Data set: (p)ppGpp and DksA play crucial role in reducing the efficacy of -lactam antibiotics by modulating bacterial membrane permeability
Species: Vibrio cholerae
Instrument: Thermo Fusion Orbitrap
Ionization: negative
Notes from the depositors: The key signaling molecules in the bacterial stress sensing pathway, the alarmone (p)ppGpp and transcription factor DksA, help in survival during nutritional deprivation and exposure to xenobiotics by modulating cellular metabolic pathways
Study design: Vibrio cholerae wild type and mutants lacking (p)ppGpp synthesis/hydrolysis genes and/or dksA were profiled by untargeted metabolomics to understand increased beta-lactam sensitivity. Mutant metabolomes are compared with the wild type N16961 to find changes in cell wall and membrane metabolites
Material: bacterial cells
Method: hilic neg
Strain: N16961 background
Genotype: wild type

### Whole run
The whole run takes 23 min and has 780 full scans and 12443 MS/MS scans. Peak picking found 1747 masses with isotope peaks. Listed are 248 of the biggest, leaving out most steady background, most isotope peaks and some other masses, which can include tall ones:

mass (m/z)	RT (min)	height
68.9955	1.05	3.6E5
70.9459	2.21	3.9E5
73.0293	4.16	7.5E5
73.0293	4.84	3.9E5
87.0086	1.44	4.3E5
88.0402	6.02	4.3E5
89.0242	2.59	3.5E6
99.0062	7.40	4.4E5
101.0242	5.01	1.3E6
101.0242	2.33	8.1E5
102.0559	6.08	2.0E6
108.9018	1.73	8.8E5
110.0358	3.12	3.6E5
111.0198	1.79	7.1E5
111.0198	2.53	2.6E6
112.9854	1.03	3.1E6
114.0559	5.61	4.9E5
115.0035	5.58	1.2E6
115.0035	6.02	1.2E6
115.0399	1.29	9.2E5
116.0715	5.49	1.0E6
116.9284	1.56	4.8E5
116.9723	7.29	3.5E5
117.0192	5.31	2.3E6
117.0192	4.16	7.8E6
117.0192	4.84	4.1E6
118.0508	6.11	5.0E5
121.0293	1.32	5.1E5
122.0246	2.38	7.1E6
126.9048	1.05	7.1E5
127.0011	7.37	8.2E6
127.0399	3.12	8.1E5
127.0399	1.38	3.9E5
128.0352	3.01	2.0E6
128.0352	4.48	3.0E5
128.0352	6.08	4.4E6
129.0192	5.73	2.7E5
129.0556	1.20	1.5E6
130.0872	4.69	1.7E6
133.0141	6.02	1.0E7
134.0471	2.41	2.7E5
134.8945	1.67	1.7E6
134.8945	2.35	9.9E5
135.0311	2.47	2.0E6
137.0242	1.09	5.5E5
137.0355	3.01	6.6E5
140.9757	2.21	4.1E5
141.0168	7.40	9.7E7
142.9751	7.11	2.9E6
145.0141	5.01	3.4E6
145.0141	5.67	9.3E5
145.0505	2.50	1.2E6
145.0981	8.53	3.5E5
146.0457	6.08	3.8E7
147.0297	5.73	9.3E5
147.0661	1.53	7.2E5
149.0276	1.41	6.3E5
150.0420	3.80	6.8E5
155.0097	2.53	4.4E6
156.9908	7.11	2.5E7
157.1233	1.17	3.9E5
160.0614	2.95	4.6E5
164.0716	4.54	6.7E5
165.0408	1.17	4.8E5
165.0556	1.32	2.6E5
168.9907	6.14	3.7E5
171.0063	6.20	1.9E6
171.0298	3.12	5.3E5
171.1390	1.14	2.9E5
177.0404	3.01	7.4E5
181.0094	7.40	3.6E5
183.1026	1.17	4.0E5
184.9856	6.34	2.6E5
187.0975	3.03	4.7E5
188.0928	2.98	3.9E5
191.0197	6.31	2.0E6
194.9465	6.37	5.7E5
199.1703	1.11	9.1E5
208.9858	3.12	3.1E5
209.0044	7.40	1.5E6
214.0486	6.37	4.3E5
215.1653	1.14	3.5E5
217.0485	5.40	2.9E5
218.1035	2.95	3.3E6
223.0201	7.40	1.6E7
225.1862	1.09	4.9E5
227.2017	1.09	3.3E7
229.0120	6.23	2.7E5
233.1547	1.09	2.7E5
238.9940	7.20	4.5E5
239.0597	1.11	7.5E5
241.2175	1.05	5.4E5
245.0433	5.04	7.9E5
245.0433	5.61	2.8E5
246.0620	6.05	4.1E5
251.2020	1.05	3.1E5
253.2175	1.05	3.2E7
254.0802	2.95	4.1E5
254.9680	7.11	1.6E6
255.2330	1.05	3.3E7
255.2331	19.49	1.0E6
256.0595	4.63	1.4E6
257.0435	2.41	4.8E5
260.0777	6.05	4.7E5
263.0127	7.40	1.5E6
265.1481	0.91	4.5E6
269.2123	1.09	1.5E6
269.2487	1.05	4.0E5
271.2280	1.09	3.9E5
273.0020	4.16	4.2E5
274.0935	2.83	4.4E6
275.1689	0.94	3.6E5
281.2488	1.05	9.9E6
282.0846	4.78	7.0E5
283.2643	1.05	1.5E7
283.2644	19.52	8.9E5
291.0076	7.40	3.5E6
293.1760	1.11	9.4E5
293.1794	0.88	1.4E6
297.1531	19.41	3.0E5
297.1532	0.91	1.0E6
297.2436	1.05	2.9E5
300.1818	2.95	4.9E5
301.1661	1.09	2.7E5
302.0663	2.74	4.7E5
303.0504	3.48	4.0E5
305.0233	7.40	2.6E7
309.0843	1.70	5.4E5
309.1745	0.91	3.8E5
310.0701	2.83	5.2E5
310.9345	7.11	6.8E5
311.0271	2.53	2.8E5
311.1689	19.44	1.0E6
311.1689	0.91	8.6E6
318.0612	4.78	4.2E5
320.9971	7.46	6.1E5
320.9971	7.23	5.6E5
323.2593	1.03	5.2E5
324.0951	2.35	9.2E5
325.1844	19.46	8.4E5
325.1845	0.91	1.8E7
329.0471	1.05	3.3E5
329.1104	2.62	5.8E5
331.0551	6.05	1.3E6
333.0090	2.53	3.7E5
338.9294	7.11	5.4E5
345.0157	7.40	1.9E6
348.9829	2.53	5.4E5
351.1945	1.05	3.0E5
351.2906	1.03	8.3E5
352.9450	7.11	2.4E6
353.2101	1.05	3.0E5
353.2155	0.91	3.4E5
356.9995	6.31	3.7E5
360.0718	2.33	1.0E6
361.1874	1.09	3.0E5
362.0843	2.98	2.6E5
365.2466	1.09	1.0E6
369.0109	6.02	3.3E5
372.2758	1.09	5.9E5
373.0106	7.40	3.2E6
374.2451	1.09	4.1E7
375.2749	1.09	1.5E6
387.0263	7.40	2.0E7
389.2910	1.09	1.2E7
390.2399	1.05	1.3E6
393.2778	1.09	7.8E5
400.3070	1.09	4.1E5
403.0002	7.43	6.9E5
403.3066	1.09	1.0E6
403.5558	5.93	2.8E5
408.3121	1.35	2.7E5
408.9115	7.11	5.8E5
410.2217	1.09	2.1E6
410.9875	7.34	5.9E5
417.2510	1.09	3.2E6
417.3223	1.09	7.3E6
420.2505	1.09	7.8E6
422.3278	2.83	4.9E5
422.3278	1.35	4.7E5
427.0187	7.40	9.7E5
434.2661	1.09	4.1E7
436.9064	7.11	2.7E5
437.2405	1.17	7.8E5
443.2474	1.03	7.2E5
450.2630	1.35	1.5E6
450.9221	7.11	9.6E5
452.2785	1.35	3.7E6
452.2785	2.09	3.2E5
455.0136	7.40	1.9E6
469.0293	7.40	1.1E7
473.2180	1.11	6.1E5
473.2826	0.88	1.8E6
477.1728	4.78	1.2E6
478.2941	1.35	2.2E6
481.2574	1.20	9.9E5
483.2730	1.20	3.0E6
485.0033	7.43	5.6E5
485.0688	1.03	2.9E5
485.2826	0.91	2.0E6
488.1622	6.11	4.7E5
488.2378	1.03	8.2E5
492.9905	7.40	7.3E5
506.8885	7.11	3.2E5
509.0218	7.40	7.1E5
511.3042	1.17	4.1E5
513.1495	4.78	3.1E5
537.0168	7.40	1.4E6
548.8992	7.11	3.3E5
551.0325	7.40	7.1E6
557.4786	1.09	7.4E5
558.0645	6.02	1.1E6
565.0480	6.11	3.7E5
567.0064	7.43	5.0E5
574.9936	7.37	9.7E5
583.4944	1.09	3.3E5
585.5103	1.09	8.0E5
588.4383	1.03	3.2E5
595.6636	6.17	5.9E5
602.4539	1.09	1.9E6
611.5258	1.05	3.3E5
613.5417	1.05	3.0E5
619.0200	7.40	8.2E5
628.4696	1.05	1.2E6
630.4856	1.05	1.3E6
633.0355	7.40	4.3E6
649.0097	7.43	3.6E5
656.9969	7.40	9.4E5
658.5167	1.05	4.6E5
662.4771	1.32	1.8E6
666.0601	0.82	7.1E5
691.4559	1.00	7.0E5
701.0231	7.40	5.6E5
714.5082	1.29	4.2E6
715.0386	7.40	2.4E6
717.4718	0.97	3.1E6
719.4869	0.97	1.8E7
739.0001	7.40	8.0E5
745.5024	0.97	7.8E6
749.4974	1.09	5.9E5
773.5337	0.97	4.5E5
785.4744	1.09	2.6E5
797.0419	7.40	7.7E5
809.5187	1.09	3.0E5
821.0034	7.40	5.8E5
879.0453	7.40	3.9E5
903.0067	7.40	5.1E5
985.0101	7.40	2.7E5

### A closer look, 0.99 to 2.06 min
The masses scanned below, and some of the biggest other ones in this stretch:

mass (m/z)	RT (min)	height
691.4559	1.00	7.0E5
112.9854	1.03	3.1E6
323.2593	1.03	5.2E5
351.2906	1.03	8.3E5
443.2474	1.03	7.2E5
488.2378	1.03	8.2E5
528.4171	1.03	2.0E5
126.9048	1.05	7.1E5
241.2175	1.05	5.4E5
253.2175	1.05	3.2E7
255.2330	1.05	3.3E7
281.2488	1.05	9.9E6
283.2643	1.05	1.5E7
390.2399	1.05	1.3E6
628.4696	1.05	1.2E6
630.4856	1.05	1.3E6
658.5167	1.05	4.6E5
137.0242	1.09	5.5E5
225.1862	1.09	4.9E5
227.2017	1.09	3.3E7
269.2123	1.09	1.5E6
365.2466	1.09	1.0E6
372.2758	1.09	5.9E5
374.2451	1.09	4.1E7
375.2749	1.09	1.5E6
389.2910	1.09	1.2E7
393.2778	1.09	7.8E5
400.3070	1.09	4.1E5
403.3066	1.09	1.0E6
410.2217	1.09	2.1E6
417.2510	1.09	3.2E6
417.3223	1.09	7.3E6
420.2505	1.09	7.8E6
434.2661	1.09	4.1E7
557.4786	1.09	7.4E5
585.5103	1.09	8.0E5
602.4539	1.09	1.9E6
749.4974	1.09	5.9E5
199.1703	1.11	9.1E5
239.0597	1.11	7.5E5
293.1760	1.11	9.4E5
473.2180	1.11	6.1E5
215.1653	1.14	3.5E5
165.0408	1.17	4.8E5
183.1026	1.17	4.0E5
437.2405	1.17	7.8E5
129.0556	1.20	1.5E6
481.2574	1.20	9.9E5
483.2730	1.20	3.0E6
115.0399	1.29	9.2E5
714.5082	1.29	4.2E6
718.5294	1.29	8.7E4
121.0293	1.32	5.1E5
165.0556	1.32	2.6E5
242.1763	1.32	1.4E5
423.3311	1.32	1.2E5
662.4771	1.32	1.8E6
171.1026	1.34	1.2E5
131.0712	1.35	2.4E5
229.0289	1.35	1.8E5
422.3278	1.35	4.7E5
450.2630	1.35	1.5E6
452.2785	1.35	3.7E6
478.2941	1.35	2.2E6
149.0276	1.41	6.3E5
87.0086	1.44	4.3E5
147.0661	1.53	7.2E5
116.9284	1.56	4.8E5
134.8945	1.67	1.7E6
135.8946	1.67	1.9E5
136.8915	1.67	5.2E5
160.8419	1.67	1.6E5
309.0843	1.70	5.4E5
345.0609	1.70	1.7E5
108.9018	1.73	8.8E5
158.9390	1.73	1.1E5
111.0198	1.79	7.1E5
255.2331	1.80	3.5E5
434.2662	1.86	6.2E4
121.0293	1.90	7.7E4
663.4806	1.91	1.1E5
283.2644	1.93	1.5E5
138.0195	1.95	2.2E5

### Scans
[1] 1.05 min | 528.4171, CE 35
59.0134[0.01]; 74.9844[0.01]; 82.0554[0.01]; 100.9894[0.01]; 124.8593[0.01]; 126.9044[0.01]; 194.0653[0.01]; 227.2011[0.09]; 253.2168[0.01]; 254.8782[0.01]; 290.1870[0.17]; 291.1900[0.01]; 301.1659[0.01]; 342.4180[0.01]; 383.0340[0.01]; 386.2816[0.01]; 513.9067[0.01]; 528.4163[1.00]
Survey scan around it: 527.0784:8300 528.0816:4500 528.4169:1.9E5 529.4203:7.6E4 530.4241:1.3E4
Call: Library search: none. Ranked ion formulas (unconfirmed): C32H54N3O3-, score 0.48.

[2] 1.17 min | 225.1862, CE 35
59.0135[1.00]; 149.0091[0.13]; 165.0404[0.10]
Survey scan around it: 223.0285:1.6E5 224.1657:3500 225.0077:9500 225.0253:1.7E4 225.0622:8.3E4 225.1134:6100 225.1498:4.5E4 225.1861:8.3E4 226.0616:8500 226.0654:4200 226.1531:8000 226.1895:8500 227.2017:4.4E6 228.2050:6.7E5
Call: Composition C14H25O2-; not identified further.

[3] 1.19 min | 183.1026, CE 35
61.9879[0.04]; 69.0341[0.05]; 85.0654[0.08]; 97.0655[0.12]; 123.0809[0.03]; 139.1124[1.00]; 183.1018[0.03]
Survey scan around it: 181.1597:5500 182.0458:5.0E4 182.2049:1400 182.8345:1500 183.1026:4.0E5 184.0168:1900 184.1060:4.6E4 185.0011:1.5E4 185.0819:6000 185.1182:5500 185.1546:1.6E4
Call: Fragment formulas: 139.1124 C9H15O-, 97.0655 C6H9O-. Likely formula C10H16O3 ([M-H]-, ion C10H15O3-).

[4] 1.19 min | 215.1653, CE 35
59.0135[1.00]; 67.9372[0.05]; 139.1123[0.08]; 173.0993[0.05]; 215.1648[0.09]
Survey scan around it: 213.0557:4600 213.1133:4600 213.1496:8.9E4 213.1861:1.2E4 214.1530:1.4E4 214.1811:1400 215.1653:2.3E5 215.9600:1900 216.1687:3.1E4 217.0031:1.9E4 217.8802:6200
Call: Likely formula C12H24O3 ([M-H]-, ion C12H23O3-).
Chance of each structure for C12H24O3 [M-H]-: 0.32 3-hydroxylauric acid, CCCCCCCCCC(O)CC(=O)O; 0.68 other

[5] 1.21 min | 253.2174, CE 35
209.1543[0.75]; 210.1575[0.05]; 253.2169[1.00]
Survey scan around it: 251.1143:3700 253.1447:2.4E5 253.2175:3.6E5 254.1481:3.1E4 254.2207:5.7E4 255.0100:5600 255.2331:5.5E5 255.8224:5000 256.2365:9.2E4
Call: Composition C16H29O2-; not identified further. Possibly formed in the source.

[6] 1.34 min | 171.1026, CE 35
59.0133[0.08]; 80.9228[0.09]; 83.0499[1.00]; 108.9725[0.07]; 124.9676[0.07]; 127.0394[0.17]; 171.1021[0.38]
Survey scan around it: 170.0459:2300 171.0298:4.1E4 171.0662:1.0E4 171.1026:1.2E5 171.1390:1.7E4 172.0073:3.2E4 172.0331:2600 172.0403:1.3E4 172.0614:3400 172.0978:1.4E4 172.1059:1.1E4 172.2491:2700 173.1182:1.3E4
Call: Fragment formulas: 127.0394 C6H7O3-, 83.0499 C5H7O-, 59.0133 C2H3O2-. Composition C9H15O3-; not identified further.

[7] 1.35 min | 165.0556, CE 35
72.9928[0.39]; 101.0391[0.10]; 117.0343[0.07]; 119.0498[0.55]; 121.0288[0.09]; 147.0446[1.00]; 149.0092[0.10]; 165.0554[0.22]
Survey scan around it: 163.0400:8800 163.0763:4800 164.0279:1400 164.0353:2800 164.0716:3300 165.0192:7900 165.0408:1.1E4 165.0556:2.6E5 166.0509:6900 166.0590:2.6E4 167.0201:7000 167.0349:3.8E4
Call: [M-H]- of 3-phenyllactic acid (C9H10O3); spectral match. O=C(O)C(O)Cc1ccccc1

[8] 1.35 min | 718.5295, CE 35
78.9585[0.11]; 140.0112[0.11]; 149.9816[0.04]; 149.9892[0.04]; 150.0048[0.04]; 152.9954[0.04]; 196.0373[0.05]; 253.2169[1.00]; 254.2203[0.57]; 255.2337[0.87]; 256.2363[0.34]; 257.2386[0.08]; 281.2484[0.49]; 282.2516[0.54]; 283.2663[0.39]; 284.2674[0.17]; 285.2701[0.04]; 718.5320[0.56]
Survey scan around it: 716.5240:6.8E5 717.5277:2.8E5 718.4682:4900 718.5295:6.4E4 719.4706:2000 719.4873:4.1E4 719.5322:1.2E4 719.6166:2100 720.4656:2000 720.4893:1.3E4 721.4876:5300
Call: Composition C39H75NO8P-; not identified further. What was isolated is the M+2 isotope of that ion.

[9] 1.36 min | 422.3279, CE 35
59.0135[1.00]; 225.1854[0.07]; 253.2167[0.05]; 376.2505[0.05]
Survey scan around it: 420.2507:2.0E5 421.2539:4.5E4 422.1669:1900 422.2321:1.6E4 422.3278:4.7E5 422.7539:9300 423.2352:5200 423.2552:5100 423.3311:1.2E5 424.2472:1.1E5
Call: Ion C25H44NO4-; neutral C25H45NO4, RDBE 4; structure open.

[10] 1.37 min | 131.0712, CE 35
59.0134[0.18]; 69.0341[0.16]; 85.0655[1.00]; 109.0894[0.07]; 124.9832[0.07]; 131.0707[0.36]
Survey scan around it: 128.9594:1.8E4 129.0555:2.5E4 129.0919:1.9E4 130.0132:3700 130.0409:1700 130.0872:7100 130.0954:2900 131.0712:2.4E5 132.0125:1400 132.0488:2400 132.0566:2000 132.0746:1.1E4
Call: Composition C6H11O3-; not identified further.

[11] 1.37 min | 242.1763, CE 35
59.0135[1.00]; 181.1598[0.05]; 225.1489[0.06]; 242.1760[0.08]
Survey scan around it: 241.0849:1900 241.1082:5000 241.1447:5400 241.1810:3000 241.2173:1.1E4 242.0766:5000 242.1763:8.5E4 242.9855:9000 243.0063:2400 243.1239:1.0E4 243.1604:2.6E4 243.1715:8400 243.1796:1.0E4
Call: Likely formula C13H25NO3 ([M-H]-, ion C13H24NO3-).

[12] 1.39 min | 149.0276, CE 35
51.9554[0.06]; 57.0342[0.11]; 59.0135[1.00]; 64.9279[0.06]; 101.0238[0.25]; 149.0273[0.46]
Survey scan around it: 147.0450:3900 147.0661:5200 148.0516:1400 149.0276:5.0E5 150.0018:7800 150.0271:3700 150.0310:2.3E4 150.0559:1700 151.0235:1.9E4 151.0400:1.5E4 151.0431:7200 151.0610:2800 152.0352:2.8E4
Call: Likely formula C5H10O3S ([M-H]-, ion C5H9O3S-).

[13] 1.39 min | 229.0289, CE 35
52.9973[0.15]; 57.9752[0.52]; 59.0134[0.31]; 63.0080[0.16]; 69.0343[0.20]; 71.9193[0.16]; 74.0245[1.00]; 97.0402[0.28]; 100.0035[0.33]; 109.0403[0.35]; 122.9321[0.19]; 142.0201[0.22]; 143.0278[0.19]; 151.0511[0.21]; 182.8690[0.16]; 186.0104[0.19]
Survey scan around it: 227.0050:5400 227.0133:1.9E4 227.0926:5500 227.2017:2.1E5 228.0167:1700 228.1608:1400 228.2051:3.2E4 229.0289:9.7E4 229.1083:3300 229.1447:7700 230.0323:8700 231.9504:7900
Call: Assigned product ions: 109.0403 C5H5N2O-, 100.0035 C3H2NO3-, 97.0402 C4H5N2O-, 74.0245 C2H4NO2-, 59.0134 C2H3O2-, 57.9752 CNS-. Likely formula C8H10N2O4S ([M-H]-, ion C8H9N2O4S-).

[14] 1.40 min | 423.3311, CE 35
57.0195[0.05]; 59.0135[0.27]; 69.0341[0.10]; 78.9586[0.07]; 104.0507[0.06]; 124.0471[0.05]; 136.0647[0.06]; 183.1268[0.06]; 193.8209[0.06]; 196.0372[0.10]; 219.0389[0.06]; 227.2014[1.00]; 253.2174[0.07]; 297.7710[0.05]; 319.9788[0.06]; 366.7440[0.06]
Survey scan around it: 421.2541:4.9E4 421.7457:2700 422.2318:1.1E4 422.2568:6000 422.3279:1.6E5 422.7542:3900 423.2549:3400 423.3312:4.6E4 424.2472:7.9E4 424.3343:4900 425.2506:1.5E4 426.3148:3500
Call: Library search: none. Formula: undetermined.

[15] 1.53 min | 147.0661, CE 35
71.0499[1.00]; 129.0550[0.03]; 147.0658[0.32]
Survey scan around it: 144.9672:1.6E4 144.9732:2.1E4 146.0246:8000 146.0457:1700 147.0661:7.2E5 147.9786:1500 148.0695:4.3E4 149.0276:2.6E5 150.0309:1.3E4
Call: Likely formula C6H12O4 ([M-H]-, ion C6H11O4-).
Chance of each structure: 0.36 Pantoic acid, CC(C)(CO)C(O)C(=O)O as [M-H]-; 0.09 Mevalonate, CC(O)(CCO)CC(=O)O as [M-H]-; 0.05 Hydroxypivaldehyde, CC(C)(C=O)CO as [M+HCOO]-; 0.50 other

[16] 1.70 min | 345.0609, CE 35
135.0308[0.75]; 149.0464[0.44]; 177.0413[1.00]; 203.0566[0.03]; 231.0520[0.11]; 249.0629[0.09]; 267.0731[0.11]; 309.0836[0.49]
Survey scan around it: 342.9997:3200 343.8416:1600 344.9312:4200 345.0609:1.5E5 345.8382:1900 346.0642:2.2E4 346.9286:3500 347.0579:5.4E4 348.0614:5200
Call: Assigned ions: 309.0836 C12H13N4O6-, 177.0413 C7H5N4O2-, 149.0464 C6H5N4O-, 135.0308 C5H3N4O-. Likely formula C12H14N4O6 ([M+Cl]-, ion C12H14ClN4O6-).
Chance of each structure for C12H14N4O6 [M+Cl]-: 0.10 CC(=O)OCC1OC(n2cnc3c(=O)[nH]cnc32)C(O)C1O; 0.90 other

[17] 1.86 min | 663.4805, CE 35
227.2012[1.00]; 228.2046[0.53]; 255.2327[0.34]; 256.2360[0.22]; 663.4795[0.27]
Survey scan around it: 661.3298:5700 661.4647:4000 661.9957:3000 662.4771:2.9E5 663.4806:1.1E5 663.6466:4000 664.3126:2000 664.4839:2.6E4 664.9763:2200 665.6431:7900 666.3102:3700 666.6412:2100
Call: Lipid PE 30:0 (C35H70NO8P, [M-H]-); chains and positions are not fixed. What was isolated is the M+1 isotope of that ion.

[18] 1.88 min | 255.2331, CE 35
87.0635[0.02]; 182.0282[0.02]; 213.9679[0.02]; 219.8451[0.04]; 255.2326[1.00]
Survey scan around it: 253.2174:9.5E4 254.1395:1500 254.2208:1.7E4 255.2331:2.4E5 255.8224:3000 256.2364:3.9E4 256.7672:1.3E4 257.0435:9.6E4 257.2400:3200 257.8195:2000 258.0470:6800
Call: Ion formula probably C16H31O2-. Possibly formed in the source.

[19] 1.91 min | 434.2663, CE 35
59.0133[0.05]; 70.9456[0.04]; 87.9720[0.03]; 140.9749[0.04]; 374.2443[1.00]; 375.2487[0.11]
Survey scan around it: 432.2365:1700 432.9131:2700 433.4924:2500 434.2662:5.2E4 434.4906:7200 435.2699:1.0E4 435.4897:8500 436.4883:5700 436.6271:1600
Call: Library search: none. Ranked ion formulas (unconfirmed): C23H36N3O5-, score 0.30. Neutral losses: C2H4O2 to 374.2443.

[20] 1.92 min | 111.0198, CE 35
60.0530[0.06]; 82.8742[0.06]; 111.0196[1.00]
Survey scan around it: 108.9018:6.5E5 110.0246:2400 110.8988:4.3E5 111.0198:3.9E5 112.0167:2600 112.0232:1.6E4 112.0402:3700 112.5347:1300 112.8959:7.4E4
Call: Composition C4H3N2O2-; not identified further. This scan alone may not settle the call. The spectrum may be mixed.

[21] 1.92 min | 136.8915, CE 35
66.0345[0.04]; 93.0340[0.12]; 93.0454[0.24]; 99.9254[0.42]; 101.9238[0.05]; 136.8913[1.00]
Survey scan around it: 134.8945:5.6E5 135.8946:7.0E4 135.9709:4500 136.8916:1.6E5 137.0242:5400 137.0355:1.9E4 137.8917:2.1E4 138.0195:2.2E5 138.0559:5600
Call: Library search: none. Formula: undetermined.

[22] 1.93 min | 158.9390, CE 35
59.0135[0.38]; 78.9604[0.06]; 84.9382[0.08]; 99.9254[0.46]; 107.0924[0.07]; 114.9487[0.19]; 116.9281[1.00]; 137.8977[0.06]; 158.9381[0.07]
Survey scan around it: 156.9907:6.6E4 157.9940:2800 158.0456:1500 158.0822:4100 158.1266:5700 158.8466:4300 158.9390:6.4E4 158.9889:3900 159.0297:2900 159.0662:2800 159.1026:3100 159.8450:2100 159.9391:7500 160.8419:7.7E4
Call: Likely inorganic or metal-containing ion.

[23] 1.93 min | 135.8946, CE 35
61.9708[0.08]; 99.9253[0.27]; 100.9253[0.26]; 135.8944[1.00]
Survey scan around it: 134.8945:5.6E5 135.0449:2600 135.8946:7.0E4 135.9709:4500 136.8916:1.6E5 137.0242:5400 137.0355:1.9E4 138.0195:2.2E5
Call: Likely inorganic or metal-containing ion. This scan alone may not settle the call.

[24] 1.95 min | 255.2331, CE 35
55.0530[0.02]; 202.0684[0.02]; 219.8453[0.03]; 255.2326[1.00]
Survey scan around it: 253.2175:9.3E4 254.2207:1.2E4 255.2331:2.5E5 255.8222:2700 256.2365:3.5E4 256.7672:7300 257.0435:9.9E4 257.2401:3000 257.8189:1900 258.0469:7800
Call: Ion formula probably C16H31O2-. Possibly formed in the source.

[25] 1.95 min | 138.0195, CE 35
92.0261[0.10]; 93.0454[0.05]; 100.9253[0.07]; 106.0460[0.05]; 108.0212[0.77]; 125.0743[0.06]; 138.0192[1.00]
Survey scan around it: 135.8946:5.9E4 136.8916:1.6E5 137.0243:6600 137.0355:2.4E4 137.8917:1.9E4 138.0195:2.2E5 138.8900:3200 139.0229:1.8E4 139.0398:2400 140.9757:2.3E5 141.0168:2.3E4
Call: [M-H]- of C6H5NO3; best candidate, uncertain: 4-Nitrophenol, O=[N+]([O-])c1ccc(O)cc1.

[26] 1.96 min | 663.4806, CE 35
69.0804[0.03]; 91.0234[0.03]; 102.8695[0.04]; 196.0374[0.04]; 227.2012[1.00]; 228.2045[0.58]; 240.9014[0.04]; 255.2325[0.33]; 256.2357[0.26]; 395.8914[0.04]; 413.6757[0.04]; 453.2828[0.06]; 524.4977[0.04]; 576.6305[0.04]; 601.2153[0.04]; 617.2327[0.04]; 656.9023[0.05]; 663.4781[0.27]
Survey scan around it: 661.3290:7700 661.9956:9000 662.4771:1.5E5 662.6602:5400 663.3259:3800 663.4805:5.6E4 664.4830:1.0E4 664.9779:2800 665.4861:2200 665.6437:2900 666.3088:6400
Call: Lipid PE 30:0 (C35H70NO8P, [M-H]-); chains and positions are not fixed. What was isolated is the M+1 isotope of that ion.

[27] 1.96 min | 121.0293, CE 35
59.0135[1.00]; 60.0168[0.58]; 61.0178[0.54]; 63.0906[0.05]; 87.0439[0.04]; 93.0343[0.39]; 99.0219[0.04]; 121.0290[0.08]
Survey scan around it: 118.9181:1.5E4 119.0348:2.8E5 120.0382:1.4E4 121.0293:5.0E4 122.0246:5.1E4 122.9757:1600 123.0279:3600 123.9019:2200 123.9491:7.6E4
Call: Likely formula C7H6O2 ([M-H]-, ion C7H5O2-).

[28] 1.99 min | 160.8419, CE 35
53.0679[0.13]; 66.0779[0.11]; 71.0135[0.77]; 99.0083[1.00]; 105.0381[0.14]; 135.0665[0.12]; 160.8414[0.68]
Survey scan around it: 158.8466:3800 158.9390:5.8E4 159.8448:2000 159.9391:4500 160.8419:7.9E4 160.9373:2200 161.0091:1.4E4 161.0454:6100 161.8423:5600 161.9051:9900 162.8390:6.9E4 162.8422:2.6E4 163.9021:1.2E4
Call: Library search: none. Formula: undetermined.

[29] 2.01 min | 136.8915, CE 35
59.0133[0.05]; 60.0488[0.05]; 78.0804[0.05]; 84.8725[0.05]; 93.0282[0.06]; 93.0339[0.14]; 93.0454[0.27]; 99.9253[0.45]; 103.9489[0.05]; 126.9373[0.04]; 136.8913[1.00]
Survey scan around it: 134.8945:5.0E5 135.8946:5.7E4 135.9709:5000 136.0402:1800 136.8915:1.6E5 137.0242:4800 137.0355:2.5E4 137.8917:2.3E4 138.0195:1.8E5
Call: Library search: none. Formula: undetermined.

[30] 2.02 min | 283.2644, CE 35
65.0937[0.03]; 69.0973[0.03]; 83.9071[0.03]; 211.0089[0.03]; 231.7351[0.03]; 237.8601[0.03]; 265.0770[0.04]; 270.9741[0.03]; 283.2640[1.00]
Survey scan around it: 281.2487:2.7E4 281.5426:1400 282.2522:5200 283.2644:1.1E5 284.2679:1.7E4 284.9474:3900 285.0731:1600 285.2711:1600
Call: Ion formula probably C18H35O2-.

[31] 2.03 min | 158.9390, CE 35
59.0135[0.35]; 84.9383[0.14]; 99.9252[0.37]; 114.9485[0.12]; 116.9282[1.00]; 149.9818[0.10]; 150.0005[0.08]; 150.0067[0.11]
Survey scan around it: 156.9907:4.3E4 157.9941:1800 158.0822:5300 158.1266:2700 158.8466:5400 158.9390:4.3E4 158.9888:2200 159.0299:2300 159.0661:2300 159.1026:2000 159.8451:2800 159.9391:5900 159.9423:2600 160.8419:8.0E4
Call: Likely inorganic or metal-containing ion.

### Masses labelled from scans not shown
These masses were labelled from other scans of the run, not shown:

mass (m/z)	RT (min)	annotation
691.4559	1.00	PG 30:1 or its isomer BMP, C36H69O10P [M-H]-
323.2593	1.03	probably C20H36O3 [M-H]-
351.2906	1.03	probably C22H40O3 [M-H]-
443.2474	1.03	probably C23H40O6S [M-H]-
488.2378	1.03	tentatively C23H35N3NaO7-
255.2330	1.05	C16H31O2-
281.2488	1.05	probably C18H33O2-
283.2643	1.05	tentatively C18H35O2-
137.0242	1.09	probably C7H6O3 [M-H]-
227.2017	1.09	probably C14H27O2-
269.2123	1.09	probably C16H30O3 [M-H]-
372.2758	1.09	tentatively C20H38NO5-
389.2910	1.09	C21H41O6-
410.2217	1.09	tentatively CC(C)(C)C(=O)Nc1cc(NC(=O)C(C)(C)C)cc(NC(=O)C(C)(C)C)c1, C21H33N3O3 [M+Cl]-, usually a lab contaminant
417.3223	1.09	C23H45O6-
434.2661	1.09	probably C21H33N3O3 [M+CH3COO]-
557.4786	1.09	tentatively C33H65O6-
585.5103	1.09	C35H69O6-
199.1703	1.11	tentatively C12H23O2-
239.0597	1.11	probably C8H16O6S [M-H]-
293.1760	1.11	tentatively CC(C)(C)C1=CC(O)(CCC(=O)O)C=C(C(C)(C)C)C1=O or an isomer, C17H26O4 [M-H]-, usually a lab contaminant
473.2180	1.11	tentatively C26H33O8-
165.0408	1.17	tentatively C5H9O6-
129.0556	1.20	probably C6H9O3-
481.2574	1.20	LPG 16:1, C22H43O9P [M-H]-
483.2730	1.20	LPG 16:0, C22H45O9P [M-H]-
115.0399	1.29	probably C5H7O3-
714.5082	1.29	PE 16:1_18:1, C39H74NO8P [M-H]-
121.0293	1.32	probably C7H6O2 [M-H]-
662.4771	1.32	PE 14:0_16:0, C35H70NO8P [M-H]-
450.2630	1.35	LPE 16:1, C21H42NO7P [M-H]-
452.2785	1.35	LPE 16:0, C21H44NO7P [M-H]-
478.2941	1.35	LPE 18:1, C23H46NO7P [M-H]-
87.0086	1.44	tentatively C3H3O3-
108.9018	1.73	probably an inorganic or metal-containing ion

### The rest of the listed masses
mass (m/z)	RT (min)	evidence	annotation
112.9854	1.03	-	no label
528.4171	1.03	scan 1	no label
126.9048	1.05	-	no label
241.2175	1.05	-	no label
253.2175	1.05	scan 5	C16H29O2-
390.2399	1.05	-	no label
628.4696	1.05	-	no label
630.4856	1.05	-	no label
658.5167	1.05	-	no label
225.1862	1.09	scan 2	C14H25O2-
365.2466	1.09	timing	probably [M+Cl]- of the molecule that gives 389.2910 (C19H38O4)
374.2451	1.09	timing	probably [M-H]- of the molecule that gives 410.2217 (C21H33N3O3), usually a lab contaminant
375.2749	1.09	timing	probably [M+HCOO]- of the molecule that gives 389.2910 (C19H38O4)
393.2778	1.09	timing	probably [M+Cl]- of the molecule that gives 417.3223 (C21H42O4)
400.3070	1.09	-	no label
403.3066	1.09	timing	probably [M+HCOO]- of the molecule that gives 417.3223 (C21H42O4)
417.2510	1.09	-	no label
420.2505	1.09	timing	probably [M+HCOO]- of the molecule that gives 410.2217 (C21H33N3O3), usually a lab contaminant
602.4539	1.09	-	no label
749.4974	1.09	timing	probably [2M-H]- of the molecule that gives 410.2217 (C21H33N3O3), usually a lab contaminant
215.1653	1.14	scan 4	probably C12H24O3 [M-H]-
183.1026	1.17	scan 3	probably C10H16O3 [M-H]-
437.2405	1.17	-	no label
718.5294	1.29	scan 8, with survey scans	probably an isotope peak of 717.5277
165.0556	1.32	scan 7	putatively 3-phenyllactic acid, C9H10O3 [M-H]-
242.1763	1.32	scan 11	probably C13H25NO3 [M-H]-
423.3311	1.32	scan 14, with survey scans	probably an isotope peak of 422.3278
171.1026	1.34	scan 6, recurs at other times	C9H15O3- (perhaps background, or a peak's tail)
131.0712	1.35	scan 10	C6H11O3-
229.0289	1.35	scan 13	probably C8H10N2O4S [M-H]-
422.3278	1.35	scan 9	C25H44NO4-
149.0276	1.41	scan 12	probably C5H10O3S [M-H]-
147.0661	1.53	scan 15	probably C6H12O4 [M-H]-
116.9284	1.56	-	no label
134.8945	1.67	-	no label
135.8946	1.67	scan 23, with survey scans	probably an isotope peak of 134.8945
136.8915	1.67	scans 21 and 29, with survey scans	probably an isotope peak of 134.8945
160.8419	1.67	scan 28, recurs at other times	no label (perhaps background, or a peak's tail)
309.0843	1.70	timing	probably [M-H]- of the molecule that gives 345.0609 (C12H14N4O6)
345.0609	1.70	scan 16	probably C12H14N4O6 [M+Cl]-
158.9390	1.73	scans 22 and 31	probably an inorganic or metal-containing ion
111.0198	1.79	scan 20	probably C4H3N2O2- (the spectrum may be mixed)
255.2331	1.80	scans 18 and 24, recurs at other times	tentatively C16H31O2- (perhaps background, or a peak's tail)
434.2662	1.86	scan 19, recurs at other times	no label (perhaps background, or a peak's tail)
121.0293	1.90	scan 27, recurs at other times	probably C7H6O2 [M-H]- (perhaps background, or a peak's tail)
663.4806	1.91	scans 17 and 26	perhaps an isotope peak of C35H69NO8P-
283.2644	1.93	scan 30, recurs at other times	tentatively C18H35O2- (perhaps background, or a peak's tail)
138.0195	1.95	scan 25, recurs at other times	tentatively 4-Nitrophenol, C6H5NO3 [M-H]-, usually a lab contaminant (perhaps background, or a peak's tail)

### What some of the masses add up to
- At 1.09 min, 4 masses probably come from one molecule, tentatively CC(C)(C)C(=O)Nc1cc(NC(=O)C(C)(C)C)cc(NC(=O)C(C)(C)C)c1 (C21H33N3O3), usually a lab contaminant: 410.2217 [M+Cl]-, 374.2451 [M-H]-, 420.2505 [M+HCOO]- and 749.4974 [2M-H]-.
- At 1.09 min, 3 masses probably come from one molecule, C19H38O4: 389.2910 [M+CH3COO]-, 375.2749 [M+HCOO]- and 365.2466 [M+Cl]-.
- At 1.09 min, 3 masses probably come from one molecule, C21H42O4: 417.3223 [M+CH3COO]-, 403.3066 [M+HCOO]- and 393.2778 [M+Cl]-.
- At 1.70 min, 2 masses probably come from one molecule, C12H14N4O6: 345.0609 [M+Cl]- and 309.0843 [M-H]-.